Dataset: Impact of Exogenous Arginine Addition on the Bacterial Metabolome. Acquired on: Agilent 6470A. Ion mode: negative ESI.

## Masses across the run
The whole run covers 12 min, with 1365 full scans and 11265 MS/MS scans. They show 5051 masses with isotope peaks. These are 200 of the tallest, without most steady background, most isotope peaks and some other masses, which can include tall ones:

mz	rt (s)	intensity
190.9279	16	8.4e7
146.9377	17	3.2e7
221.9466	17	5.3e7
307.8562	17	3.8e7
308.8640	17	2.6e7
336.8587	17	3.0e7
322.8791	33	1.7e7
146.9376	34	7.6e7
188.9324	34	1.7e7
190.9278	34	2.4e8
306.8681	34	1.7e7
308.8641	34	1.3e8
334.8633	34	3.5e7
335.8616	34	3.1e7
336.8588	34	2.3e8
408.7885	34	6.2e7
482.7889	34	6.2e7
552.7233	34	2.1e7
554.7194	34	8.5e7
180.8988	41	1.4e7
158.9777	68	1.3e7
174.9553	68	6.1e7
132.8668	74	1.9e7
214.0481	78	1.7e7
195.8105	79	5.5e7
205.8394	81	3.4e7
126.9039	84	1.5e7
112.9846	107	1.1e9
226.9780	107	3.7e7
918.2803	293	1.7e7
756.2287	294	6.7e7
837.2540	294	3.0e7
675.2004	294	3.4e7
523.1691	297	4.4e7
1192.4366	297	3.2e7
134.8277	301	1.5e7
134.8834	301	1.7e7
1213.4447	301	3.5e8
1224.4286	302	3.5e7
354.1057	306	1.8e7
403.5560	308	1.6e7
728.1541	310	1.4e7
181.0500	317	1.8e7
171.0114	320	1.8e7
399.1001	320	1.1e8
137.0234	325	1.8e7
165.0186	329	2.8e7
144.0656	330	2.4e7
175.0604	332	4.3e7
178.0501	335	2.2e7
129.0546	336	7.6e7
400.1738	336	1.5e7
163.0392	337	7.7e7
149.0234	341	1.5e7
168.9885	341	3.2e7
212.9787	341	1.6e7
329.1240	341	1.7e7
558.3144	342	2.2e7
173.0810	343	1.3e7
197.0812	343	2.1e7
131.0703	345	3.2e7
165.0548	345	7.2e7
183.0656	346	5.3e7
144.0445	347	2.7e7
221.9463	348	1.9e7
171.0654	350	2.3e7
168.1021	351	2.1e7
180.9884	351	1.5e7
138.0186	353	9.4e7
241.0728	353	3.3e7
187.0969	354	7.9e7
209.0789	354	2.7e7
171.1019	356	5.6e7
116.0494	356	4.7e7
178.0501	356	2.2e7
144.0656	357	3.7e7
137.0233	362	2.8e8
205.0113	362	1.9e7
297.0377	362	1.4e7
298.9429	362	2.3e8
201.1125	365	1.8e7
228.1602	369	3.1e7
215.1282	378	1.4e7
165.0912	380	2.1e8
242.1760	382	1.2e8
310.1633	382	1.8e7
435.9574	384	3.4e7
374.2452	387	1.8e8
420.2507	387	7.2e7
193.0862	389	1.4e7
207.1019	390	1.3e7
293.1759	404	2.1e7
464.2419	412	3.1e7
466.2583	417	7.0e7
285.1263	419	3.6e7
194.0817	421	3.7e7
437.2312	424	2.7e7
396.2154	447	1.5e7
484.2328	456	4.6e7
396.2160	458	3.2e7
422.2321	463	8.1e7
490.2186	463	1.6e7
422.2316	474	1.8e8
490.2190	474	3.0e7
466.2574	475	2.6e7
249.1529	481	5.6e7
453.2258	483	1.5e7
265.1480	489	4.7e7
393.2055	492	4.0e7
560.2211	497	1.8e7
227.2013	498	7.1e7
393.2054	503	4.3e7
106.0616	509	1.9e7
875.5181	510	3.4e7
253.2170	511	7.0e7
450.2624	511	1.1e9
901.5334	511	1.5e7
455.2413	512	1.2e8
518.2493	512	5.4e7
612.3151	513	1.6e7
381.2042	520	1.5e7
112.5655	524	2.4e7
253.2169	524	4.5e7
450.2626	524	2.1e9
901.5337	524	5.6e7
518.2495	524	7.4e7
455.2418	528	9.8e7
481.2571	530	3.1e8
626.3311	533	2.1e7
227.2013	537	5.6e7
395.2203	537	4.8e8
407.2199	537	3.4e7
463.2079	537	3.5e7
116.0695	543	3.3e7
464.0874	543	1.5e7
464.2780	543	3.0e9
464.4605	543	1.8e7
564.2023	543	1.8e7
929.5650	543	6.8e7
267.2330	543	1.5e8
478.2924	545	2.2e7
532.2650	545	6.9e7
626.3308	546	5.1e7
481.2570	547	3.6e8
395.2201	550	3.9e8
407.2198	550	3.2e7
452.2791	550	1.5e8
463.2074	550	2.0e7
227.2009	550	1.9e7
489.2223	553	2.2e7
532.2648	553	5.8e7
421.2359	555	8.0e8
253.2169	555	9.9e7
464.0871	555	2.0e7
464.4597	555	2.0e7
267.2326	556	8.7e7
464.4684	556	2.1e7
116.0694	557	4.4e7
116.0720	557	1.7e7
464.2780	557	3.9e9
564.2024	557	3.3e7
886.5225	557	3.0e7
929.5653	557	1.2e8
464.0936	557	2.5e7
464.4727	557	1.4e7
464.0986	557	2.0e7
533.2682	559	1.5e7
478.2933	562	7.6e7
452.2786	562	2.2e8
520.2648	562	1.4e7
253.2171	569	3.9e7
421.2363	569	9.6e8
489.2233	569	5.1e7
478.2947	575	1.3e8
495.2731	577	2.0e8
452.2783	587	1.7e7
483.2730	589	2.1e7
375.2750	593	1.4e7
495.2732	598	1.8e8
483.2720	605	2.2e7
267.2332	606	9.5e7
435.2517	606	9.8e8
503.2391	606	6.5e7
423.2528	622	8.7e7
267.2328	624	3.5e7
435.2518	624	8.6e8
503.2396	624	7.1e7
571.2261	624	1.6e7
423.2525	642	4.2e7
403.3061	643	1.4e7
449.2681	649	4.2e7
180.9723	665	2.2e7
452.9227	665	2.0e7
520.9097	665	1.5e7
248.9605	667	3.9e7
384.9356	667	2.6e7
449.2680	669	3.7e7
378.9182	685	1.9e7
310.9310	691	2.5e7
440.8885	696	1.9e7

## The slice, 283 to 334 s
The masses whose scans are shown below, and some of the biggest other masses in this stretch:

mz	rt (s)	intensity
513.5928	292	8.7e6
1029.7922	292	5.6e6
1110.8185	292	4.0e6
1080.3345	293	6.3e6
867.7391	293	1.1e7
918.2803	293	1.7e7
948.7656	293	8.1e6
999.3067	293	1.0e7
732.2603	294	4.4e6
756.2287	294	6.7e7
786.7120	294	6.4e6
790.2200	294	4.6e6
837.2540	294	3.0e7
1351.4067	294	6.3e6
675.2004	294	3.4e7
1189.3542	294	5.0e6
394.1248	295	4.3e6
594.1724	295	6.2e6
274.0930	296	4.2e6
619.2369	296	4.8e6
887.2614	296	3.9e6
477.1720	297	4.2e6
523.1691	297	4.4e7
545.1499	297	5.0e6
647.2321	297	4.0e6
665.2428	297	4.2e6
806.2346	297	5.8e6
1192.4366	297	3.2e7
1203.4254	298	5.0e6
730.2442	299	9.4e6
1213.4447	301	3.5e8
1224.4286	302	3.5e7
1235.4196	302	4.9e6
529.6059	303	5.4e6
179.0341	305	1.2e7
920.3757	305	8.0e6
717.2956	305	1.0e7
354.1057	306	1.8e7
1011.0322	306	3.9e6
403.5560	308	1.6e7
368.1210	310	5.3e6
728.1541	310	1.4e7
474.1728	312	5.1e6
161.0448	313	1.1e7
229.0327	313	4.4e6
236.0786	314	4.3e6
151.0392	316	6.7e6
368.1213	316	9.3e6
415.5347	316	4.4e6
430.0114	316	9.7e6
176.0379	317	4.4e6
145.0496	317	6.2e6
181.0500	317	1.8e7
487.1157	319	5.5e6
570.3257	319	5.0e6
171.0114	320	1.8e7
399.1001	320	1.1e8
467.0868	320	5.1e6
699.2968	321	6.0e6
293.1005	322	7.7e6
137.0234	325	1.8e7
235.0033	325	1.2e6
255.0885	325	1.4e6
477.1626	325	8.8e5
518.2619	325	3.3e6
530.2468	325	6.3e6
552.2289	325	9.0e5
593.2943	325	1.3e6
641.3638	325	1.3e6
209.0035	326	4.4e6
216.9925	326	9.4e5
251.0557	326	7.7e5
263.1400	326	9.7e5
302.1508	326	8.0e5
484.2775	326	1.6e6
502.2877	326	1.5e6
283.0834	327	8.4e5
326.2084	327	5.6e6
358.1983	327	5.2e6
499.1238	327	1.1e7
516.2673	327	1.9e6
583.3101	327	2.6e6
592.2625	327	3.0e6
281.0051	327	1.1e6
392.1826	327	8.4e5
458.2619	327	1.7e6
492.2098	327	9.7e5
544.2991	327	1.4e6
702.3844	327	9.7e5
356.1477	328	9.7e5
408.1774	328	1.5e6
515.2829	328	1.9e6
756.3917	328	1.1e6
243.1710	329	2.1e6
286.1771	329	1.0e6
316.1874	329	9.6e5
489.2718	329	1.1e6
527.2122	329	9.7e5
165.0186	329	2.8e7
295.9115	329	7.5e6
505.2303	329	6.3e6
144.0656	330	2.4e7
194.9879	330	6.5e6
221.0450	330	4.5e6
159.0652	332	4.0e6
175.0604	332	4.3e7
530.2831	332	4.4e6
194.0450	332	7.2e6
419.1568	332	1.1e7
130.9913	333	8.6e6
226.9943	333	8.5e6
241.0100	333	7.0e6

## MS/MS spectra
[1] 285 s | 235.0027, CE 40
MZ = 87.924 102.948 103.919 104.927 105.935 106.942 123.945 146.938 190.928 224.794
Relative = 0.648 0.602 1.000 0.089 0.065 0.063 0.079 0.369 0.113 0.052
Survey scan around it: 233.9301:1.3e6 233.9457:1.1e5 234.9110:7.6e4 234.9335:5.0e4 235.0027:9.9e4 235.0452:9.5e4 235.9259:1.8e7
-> Reads as inorganic or metal-containing ion. (p = 0.80) The spectrum may be mixed.

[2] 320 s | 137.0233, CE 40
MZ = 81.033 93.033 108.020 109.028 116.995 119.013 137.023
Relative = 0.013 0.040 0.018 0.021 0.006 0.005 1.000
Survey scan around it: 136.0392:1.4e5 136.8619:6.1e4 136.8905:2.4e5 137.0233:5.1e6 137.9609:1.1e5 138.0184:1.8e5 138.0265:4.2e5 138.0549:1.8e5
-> [M-H]- of C7H6O3; a weak lead is 3,4-Dihydroxybenzaldehyde, O=Cc1ccc(O)c(O)c1 or something close to it. (p = 0.57). Likely class: Organooxygen compounds.
Assigned peaks:
81.033 C5H5O- (loss of C2O2)
93.033 C6H5O- (loss of CO2)
109.028 C6H5O2- (loss of CO)
137.023 C7H5O3- precursor
Structure candidates for C7H6O3 [M-H]-, most likely first:
0.38 3,4-Dihydroxybenzaldehyde, O=Cc1ccc(O)c(O)c1
0.07 4,5-dihydroxycyclohepta-2,4,6-trien-1-one, O=c1ccc(O)c(O)cc1
0.07 2,3-Dihydroxybenzaldehyde, O=Cc1cccc(O)c1O
0.06 3,4-dihydroxycyclohepta-2,4,6-trien-1-one, O=c1cccc(O)c(O)c1
0.04 3H-1,2-benzodioxol-7-ol, Oc1cccc2c1OOC2
0.38 something else

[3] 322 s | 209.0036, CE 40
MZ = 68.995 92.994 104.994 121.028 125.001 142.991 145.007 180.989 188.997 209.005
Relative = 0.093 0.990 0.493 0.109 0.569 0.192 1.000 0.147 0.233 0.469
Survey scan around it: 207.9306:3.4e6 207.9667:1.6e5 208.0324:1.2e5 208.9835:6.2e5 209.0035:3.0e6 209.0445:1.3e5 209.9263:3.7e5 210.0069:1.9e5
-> Ion formula probably C5H3F6O2-. (p = 0.52).
Assigned peaks:
68.995 CF3-
92.994 C3F3-
104.994 C4F3-
125.001 C4HF4- (loss of CH2F2O2)
142.991 C4F5- (loss of CH3FO2)
145.007 C4H2F5- (loss of CHFO2)
188.997 C5H2F5O2- (loss of HF)
209.005 C5H3F6O2- precursor

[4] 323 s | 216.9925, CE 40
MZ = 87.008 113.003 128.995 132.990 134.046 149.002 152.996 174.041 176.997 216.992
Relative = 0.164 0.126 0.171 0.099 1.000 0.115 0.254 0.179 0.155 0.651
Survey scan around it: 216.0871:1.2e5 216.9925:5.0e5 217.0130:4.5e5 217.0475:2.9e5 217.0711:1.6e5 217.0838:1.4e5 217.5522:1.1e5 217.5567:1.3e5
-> Ion formula probably C6H2F5O3-. The spectrum may be mixed.

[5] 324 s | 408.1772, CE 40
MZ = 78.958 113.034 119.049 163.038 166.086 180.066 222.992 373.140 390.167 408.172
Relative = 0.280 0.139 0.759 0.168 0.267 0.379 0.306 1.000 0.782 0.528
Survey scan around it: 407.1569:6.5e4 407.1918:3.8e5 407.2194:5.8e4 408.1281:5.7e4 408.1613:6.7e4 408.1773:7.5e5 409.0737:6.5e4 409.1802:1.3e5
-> Ion formula C19H26N3O7-; adduct and structure open. (p = 1.00). Likely class: Polypeptides.
Assigned peaks:
119.049 C8H7O-
163.038 C9H7O3-
166.086 C9H12NO2-
180.066 C9H10NO3-
373.140 C19H21N2O6- (loss of H2O + NH3)
390.167 C19H24N3O6- (loss of H2O)
408.172 C19H26N3O7- precursor

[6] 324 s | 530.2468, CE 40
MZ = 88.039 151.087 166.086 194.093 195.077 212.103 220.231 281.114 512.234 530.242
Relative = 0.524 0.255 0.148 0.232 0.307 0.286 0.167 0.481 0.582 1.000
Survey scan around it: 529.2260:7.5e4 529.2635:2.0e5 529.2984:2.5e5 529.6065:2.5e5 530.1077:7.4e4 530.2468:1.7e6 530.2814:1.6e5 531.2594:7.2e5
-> Precursor loses H2O to 512.234. Tentative formulas, best first: C20H41N3O11P- 0.40; C31H36N3O3S- 0.08. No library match.

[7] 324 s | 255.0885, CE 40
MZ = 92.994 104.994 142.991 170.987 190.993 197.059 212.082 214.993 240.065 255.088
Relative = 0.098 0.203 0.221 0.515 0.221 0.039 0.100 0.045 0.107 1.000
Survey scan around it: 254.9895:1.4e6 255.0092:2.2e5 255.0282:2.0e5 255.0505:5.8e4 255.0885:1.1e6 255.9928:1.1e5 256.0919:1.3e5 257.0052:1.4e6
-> Ion formula C13H11N4O2-; adduct and structure open. The spectrum may be mixed.

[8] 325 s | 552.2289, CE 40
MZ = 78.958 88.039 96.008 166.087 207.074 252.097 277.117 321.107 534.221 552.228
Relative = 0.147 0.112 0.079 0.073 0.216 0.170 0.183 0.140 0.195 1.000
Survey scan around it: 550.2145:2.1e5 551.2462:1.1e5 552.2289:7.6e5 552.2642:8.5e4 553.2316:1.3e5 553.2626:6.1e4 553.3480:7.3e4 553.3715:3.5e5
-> Formula: undetermined. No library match.

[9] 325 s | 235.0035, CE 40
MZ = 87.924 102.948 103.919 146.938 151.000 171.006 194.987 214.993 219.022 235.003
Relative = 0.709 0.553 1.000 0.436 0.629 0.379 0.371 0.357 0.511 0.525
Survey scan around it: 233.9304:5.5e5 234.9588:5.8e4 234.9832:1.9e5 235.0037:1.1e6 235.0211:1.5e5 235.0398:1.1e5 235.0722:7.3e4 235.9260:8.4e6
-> Ion formula C6H4F5O4-; adduct and structure open. Much of the strong signal is not assigned to this ion.

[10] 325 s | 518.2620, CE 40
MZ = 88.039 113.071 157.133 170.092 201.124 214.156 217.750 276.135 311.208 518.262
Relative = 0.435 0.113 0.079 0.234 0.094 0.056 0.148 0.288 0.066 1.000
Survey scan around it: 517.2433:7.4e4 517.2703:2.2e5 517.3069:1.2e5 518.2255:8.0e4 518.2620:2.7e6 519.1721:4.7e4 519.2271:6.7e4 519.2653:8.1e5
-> Formula: undetermined. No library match.

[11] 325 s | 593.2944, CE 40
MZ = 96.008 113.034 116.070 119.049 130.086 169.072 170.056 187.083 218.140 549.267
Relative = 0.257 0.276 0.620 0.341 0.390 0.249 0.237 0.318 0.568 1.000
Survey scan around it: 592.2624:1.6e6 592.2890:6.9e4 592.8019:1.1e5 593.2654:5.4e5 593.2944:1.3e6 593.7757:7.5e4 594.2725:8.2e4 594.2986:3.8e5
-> Formula: undetermined. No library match.

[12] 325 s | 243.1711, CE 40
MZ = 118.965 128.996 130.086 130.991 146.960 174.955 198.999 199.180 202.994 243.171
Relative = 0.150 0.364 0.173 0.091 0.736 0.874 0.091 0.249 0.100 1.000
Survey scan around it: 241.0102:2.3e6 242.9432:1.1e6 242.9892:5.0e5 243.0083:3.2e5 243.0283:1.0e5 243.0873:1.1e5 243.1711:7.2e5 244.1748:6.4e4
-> C12H23N2O3-; most likely C12H24N2O3 as [M-H]-. No structure assigned. Much of the strong signal is not assigned to this ion. The spectrum may be mixed.

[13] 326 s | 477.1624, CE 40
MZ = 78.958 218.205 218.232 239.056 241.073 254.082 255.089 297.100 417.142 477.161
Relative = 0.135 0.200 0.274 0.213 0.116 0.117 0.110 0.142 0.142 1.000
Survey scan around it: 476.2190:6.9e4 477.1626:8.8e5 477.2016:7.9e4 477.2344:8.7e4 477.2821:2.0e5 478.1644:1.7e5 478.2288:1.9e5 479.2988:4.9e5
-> Precursor loses C2H4O2 to 417.142, C6H12O6 to 297.100. Formula: undetermined. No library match.

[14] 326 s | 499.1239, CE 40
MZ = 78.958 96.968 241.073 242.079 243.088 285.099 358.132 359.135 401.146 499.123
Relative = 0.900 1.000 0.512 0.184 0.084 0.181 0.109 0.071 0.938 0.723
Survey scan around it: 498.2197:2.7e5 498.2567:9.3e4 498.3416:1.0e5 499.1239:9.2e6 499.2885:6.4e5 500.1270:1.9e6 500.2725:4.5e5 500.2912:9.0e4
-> Ion formula probably C19H24N4O10P-. (p = 0.55).
Assigned peaks:
78.958 O3P-
96.968 H2O4P-
358.132 C18H21N3O3P-
401.146 C19H21N4O6- (loss of H3PO4)
499.123 C19H24N4O10P- precursor

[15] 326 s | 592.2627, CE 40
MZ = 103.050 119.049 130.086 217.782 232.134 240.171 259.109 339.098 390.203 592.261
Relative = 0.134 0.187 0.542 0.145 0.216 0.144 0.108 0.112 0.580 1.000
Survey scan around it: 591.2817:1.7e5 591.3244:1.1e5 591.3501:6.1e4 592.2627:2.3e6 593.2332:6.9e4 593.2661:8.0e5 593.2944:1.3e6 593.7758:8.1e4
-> C27H38N5O10-; most likely C27H39N5O10 as [M-H]-. No structure assigned. (p = 0.90). Likely class: Polypeptides.
Assigned peaks:
103.050 C3H7N2O2-
119.049 C8H7O-
130.086 C6H12NO2-
232.134 C14H18NO2-
240.171 C12H22N3O2-
259.109 C14H15N2O3-
339.098 C18H15N2O5-
592.261 C27H38N5O10- precursor

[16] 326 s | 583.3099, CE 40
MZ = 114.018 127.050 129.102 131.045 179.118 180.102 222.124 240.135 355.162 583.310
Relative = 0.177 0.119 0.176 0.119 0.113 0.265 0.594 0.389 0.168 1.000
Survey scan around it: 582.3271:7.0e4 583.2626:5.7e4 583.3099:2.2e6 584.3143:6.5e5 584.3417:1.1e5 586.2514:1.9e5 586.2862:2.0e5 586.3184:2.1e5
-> Tentative formulas, best first: C31H43N4O7- 0.26. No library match.

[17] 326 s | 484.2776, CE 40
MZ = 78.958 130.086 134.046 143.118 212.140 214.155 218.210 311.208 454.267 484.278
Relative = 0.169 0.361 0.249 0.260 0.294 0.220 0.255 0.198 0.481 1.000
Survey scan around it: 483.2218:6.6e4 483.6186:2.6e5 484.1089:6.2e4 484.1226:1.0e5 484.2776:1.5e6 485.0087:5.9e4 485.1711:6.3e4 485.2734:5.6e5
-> Ion formula probably C22H38N5O7-. Another ion of the same compound would help confirm this. (p = 0.78).
Assigned peaks:
130.086 C6H12NO2-
143.118 C7H15N2O-
212.140 C10H18N3O2-
214.155 C10H20N3O2-
454.267 C21H36N5O6- (loss of CH2O)
484.278 C22H38N5O7- precursor

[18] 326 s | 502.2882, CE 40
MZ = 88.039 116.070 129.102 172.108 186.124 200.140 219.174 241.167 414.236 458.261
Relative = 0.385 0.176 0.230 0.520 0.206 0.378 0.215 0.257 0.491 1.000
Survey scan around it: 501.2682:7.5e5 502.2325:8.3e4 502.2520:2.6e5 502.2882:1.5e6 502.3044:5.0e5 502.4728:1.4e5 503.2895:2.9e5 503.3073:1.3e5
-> Formula: undetermined. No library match.

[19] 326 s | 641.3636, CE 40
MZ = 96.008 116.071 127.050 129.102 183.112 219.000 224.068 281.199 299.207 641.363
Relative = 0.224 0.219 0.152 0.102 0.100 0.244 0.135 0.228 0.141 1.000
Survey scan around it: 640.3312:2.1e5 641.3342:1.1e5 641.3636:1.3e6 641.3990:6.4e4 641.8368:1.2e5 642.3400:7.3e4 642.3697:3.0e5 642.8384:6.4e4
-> Tentative formulas, best first: C32H53N2O11- 0.09. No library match.

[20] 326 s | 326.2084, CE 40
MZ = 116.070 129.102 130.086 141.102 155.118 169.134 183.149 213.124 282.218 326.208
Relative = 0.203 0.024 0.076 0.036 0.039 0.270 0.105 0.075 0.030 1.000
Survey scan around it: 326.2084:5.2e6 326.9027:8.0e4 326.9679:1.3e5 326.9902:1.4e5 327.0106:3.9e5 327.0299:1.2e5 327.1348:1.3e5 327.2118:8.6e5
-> C16H28N3O4-; most likely C16H29N3O4 as [M-H]-. No structure assigned. (p = 1.00).
Assigned peaks:
116.070 C5H10NO2-
129.102 C6H13N2O-
130.086 C6H12NO2-
141.102 C7H13N2O-
155.118 C8H15N2O-
169.134 C9H17N2O-
183.149 C10H19N2O-
213.124 C10H17N2O3-
282.218 C15H28N3O2- (loss of CO2)
326.208 C16H28N3O4- precursor
Structure candidates for C16H29N3O4 [M-H]-, most likely first:
0.18 Ile-Pro-Val, CCC(C)C(N)C(=O)N1CCCC1C(=O)NC(C(=O)O)C(C)C
0.04 Leu-Pro-Val, CC(C)CC(N)C(=O)N1CCCC1C(=O)NC(C(=O)O)C(C)C
0.78 something else

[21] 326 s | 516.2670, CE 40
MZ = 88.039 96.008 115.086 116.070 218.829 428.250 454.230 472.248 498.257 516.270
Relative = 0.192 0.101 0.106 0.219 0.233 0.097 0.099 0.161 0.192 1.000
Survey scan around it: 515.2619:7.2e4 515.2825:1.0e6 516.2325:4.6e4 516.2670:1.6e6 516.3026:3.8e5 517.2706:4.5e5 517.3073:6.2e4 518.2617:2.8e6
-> Precursor loses H2O to 498.257. Formula: undetermined. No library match.

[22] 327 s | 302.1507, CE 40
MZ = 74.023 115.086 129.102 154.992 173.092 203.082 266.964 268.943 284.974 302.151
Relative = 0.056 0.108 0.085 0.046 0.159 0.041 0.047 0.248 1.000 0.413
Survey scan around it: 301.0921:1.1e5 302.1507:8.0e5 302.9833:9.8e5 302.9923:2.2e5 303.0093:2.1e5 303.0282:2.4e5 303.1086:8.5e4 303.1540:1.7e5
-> Ion formula C16H20N3O3-; adduct and structure open. Much of the strong signal is not assigned to this ion.

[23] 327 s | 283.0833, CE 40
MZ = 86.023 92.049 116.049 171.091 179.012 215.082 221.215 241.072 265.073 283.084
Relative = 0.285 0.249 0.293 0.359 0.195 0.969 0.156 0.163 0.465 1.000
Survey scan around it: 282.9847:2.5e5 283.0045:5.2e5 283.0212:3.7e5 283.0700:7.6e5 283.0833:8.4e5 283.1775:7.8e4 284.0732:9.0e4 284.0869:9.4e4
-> C14H11N4O3-; most likely C14H12N4O3 as [M-H]-. No structure assigned. (p = 0.72) The spectrum may be mixed.
Assigned peaks:
86.023 C3H4NO2-
92.049 C6H6N-
116.049 C8H6N-
171.091 C11H11N2-
215.082 C12H11N2O2- (loss of C2N2O)
241.072 C12H9N4O2- (loss of C2H2O)
265.073 C14H9N4O2- (loss of H2O)
283.084 C14H11N4O3- precursor

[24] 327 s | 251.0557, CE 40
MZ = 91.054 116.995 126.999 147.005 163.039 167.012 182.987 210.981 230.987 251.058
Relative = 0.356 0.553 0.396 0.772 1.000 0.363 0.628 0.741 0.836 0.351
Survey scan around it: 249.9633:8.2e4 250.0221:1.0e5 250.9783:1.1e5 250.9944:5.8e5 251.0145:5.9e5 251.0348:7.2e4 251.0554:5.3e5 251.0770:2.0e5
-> Ion formula C12H11O6-; adduct and structure open. The spectrum may be mixed.

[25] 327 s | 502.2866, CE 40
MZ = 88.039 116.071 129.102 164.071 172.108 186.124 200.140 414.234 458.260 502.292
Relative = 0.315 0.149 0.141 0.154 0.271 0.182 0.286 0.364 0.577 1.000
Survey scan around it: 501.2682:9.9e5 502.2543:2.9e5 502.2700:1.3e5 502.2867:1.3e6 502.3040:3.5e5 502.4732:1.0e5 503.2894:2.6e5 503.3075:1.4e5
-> Formula: undetermined. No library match.

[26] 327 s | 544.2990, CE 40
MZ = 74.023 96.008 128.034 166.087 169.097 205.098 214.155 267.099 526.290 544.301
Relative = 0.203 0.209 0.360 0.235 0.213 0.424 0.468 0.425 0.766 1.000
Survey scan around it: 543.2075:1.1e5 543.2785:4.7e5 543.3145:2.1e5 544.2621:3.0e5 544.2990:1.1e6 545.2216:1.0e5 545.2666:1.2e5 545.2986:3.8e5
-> Precursor loses H2O to 526.290. Tentative formulas, best first: C29H42N3O7- 0.13. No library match.

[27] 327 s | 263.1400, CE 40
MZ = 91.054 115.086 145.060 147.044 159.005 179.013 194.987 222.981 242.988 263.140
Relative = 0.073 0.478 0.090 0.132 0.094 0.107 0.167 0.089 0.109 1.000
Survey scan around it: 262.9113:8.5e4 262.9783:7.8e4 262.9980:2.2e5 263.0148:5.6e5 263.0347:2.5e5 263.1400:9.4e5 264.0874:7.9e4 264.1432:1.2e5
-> Likely Valylphenylalanine, CC(C)C(N)C(=O)NC(Cc1ccccc1)C(=O)O or a close isomer (C14H20N2O3, [M-H]-). The spectrum may be mixed.

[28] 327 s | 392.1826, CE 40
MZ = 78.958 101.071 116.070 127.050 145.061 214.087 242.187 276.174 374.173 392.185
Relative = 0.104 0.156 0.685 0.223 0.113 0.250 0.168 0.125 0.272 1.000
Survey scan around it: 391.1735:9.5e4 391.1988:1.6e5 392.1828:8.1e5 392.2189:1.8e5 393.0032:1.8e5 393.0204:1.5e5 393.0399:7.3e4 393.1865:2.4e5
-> Precursor loses H2O to 374.173. Tentative formulas, best first: C19H26N3O6- 0.79. The first would be C19H27N3O6 as [M-H]-. Under C19H26N3O6-: fragments: 374.173 C19H24N3O5-, 214.087 C13H12NO2-, 145.061 C5H9N2O3-, 127.050 C5H7N2O2-, 116.070 C5H10NO2-, 101.071 C4H9N2O-. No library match.

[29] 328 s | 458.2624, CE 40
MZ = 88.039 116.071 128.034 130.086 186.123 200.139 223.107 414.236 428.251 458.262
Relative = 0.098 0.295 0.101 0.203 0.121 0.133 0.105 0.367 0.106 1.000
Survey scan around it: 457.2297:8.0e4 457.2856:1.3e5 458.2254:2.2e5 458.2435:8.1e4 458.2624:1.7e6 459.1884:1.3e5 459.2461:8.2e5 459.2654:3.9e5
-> Precursor loses CH2O to 428.251. Formula: undetermined. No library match.

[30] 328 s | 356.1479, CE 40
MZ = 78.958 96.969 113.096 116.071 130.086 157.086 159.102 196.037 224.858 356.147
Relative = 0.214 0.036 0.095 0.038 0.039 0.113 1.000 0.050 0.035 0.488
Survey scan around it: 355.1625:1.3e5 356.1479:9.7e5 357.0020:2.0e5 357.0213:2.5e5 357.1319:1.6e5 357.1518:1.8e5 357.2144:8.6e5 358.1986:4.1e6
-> Tentative formulas, best first: C13H27NO8P- 0.36. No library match.

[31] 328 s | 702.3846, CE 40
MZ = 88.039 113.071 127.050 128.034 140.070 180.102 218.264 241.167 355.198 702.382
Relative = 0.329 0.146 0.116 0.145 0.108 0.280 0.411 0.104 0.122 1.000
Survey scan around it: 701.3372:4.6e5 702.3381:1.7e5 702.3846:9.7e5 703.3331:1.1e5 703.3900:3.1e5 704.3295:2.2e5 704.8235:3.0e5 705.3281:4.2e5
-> Formula: undetermined. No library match.

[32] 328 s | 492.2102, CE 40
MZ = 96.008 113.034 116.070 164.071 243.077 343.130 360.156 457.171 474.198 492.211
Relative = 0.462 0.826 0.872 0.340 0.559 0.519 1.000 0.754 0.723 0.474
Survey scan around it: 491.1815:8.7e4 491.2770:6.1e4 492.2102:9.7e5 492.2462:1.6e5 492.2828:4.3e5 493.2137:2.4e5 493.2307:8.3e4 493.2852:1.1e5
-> Precursor loses H2O to 474.198, H2O + NH3 to 457.171. Formula: undetermined. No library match.

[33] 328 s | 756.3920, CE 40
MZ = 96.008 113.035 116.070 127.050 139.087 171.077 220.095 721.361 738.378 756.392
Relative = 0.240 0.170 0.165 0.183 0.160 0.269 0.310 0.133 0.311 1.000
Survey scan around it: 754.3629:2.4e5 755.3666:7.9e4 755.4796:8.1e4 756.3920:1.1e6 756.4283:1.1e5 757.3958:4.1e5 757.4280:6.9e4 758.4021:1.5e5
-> Precursor loses H2O to 738.378. Formula: undetermined. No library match.

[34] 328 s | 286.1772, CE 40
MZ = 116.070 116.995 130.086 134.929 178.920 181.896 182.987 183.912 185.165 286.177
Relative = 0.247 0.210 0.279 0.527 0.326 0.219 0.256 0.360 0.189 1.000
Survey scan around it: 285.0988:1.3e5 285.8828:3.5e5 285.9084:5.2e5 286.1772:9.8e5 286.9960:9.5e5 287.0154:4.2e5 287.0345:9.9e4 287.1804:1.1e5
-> C13H24N3O4-; most likely C13H25N3O4 as [M-H]-. No structure assigned. The spectrum may be mixed.

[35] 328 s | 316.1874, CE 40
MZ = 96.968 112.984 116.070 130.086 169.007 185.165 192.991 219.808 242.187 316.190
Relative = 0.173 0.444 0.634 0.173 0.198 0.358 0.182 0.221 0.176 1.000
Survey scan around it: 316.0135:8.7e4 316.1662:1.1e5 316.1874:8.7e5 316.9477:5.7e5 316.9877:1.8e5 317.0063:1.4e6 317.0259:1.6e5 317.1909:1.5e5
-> Precursor loses C2H2O3 to 242.187. Formula: undetermined. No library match.

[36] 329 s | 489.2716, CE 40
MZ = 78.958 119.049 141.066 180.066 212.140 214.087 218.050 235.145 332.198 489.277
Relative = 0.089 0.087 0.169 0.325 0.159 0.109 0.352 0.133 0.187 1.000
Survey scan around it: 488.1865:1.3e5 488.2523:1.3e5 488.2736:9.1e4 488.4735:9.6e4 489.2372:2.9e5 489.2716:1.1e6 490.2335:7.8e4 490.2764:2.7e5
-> Formula: undetermined. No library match.

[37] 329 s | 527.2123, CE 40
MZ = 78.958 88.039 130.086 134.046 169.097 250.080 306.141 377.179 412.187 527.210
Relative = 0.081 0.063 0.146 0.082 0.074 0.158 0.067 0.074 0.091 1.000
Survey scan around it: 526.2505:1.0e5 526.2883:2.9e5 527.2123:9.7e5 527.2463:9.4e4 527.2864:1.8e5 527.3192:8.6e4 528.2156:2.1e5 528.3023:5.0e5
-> C26H31N4O8-; most likely C26H32N4O8 as [M-H]-. No structure assigned. A better scan would help confirm this. (p = 0.93).
Assigned peaks:
88.039 C3H6NO2-
130.086 C6H12NO2-
134.046 C4H8NO4-
169.097 C8H13N2O2-
377.179 C18H25N4O5-
412.187 C22H26N3O5-
527.210 C26H31N4O8- precursor
Structure candidates for C26H32N4O8 [M-H]-, most likely first:
0.16 NC(Cc1ccccc1)C(=O)NC(CCC(=O)O)C(=O)NC(CO)C(=O)NC(Cc1ccccc1)C(=O)O (in silico)
0.84 something else

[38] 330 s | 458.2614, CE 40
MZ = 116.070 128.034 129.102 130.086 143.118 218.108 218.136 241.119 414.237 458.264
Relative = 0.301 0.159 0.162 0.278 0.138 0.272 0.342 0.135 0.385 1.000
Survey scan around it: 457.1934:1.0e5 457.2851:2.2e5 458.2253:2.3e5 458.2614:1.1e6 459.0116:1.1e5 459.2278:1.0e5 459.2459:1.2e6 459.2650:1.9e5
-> Formula: undetermined. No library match.

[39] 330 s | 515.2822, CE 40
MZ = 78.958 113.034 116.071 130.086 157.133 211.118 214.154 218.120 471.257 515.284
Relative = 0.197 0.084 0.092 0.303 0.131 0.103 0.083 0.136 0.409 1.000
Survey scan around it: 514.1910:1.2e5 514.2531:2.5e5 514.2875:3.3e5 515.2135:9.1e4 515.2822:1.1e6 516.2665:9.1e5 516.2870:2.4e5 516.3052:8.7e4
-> Formula: undetermined. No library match.

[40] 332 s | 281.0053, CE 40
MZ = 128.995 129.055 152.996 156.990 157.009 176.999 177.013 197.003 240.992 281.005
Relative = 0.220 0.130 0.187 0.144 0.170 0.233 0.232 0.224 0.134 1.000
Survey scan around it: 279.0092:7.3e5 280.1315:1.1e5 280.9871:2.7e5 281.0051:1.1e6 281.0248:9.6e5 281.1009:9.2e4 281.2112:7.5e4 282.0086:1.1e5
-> Ion formula probably C8H4F7O3-. Another ion of the same compound would help confirm this. (p = 0.88) The spectrum may be mixed.
Assigned peaks:
156.990 C2F7-
177.013 C5H3F6-
281.005 C8H4F7O3- precursor

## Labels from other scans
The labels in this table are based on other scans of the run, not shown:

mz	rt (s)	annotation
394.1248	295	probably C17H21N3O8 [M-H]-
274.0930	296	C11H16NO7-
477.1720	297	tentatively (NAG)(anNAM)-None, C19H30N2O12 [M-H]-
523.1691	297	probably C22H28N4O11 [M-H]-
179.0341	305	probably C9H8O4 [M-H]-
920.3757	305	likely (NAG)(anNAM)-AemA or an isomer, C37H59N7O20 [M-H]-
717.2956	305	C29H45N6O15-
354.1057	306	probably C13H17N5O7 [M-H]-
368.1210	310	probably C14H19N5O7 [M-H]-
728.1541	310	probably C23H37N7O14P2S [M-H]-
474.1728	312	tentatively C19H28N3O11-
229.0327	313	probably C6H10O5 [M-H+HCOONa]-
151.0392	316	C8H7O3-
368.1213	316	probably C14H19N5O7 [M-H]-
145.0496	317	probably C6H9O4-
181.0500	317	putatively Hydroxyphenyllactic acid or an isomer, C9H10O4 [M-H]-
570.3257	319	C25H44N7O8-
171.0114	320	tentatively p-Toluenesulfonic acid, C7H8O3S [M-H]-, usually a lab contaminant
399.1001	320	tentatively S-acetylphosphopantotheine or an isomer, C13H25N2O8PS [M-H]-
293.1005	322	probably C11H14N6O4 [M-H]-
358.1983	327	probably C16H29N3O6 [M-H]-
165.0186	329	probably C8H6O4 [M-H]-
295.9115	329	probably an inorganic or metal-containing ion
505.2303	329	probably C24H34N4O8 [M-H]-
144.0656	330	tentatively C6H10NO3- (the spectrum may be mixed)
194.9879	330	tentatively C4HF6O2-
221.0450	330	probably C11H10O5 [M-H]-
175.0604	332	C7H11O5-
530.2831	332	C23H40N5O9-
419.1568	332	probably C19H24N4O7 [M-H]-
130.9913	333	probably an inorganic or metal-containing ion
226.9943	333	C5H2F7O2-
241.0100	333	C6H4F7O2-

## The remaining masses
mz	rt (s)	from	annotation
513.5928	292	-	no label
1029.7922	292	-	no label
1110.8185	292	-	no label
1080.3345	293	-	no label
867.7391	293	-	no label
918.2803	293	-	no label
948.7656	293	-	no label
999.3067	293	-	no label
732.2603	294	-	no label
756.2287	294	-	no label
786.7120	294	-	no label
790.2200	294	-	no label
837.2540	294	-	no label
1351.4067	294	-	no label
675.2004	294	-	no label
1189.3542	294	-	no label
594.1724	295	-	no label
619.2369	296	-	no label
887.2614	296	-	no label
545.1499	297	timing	probably [M+Na-2H]- of the molecule that gives 523.1691 (C22H28N4O11)
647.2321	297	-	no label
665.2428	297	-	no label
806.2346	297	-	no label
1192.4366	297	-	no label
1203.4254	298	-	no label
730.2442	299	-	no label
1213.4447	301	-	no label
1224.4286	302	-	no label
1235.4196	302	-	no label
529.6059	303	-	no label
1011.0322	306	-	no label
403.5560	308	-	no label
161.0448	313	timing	probably [M-H]- of the molecule that gives 229.0327 (C6H10O5)
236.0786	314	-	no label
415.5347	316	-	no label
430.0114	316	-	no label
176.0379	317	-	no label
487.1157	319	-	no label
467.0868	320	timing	probably [M-H+HCOONa]- of the molecule that gives 399.1001 (tentatively S-acetylphosphopantotheine or an isomer)
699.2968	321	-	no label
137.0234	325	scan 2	tentatively 3,4-Dihydroxybenzaldehyde or an isomer, C7H6O3 [M-H]-
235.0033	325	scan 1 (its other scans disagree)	probably an inorganic or metal-containing ion
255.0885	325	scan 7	probably C13H11N4O2- (the spectrum may be mixed)
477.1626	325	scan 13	no label
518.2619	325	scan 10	no label
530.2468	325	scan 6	no label
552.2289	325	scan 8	no label
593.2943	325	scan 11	no label
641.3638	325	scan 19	no label
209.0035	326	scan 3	tentatively C5H3F6O2-
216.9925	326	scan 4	tentatively C6H2F5O3- (the spectrum may be mixed)
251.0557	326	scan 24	probably C12H11O6- (the spectrum may be mixed)
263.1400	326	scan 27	likely Valylphenylalanine or an isomer, C14H20N2O3 [M-H]- (the spectrum may be mixed)
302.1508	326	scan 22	probably C16H20N3O3- (the spectrum may be mixed)
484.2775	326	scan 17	tentatively C22H38N5O7-
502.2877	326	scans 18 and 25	no label
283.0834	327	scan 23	probably C14H12N4O3 [M-H]- (the spectrum may be mixed)
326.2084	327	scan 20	probably C16H29N3O4 [M-H]-
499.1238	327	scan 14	tentatively C19H24N4O10P-
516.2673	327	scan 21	no label
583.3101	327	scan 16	no label
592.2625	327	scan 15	probably C27H39N5O10 [M-H]-
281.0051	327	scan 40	tentatively C8H4F7O3- (the spectrum may be mixed)
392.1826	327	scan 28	no label
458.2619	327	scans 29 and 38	no label
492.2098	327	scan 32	no label
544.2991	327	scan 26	no label
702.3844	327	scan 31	no label
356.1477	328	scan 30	no label
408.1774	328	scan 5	C19H26N3O7-
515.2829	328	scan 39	no label
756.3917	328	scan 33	no label
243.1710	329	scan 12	probably C12H24N2O3 [M-H]- (the spectrum may be mixed)
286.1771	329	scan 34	probably C13H25N3O4 [M-H]- (the spectrum may be mixed)
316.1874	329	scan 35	no label
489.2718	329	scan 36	no label
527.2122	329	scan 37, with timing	probably C26H32N4O8 [M-H]-, though it may just be [M+Na-2H]- of the molecule that gives 505.2303 (C24H34N4O8)
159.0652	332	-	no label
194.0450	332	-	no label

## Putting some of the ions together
- At 297 s, 2 masses probably come from one molecule, C22H28N4O11: 523.1691 [M-H]- and 545.1499 [M+Na-2H]-.
- At 313 s, 2 masses probably come from one molecule, C6H10O5: 229.0327 [M-H+HCOONa]- and 161.0448 [M-H]-.
- At 320 s, 2 masses probably come from one molecule, tentatively S-acetylphosphopantotheine or an isomer (C13H25N2O8PS): 399.1001 [M-H]- and 467.0868 [M-H+HCOONa]-.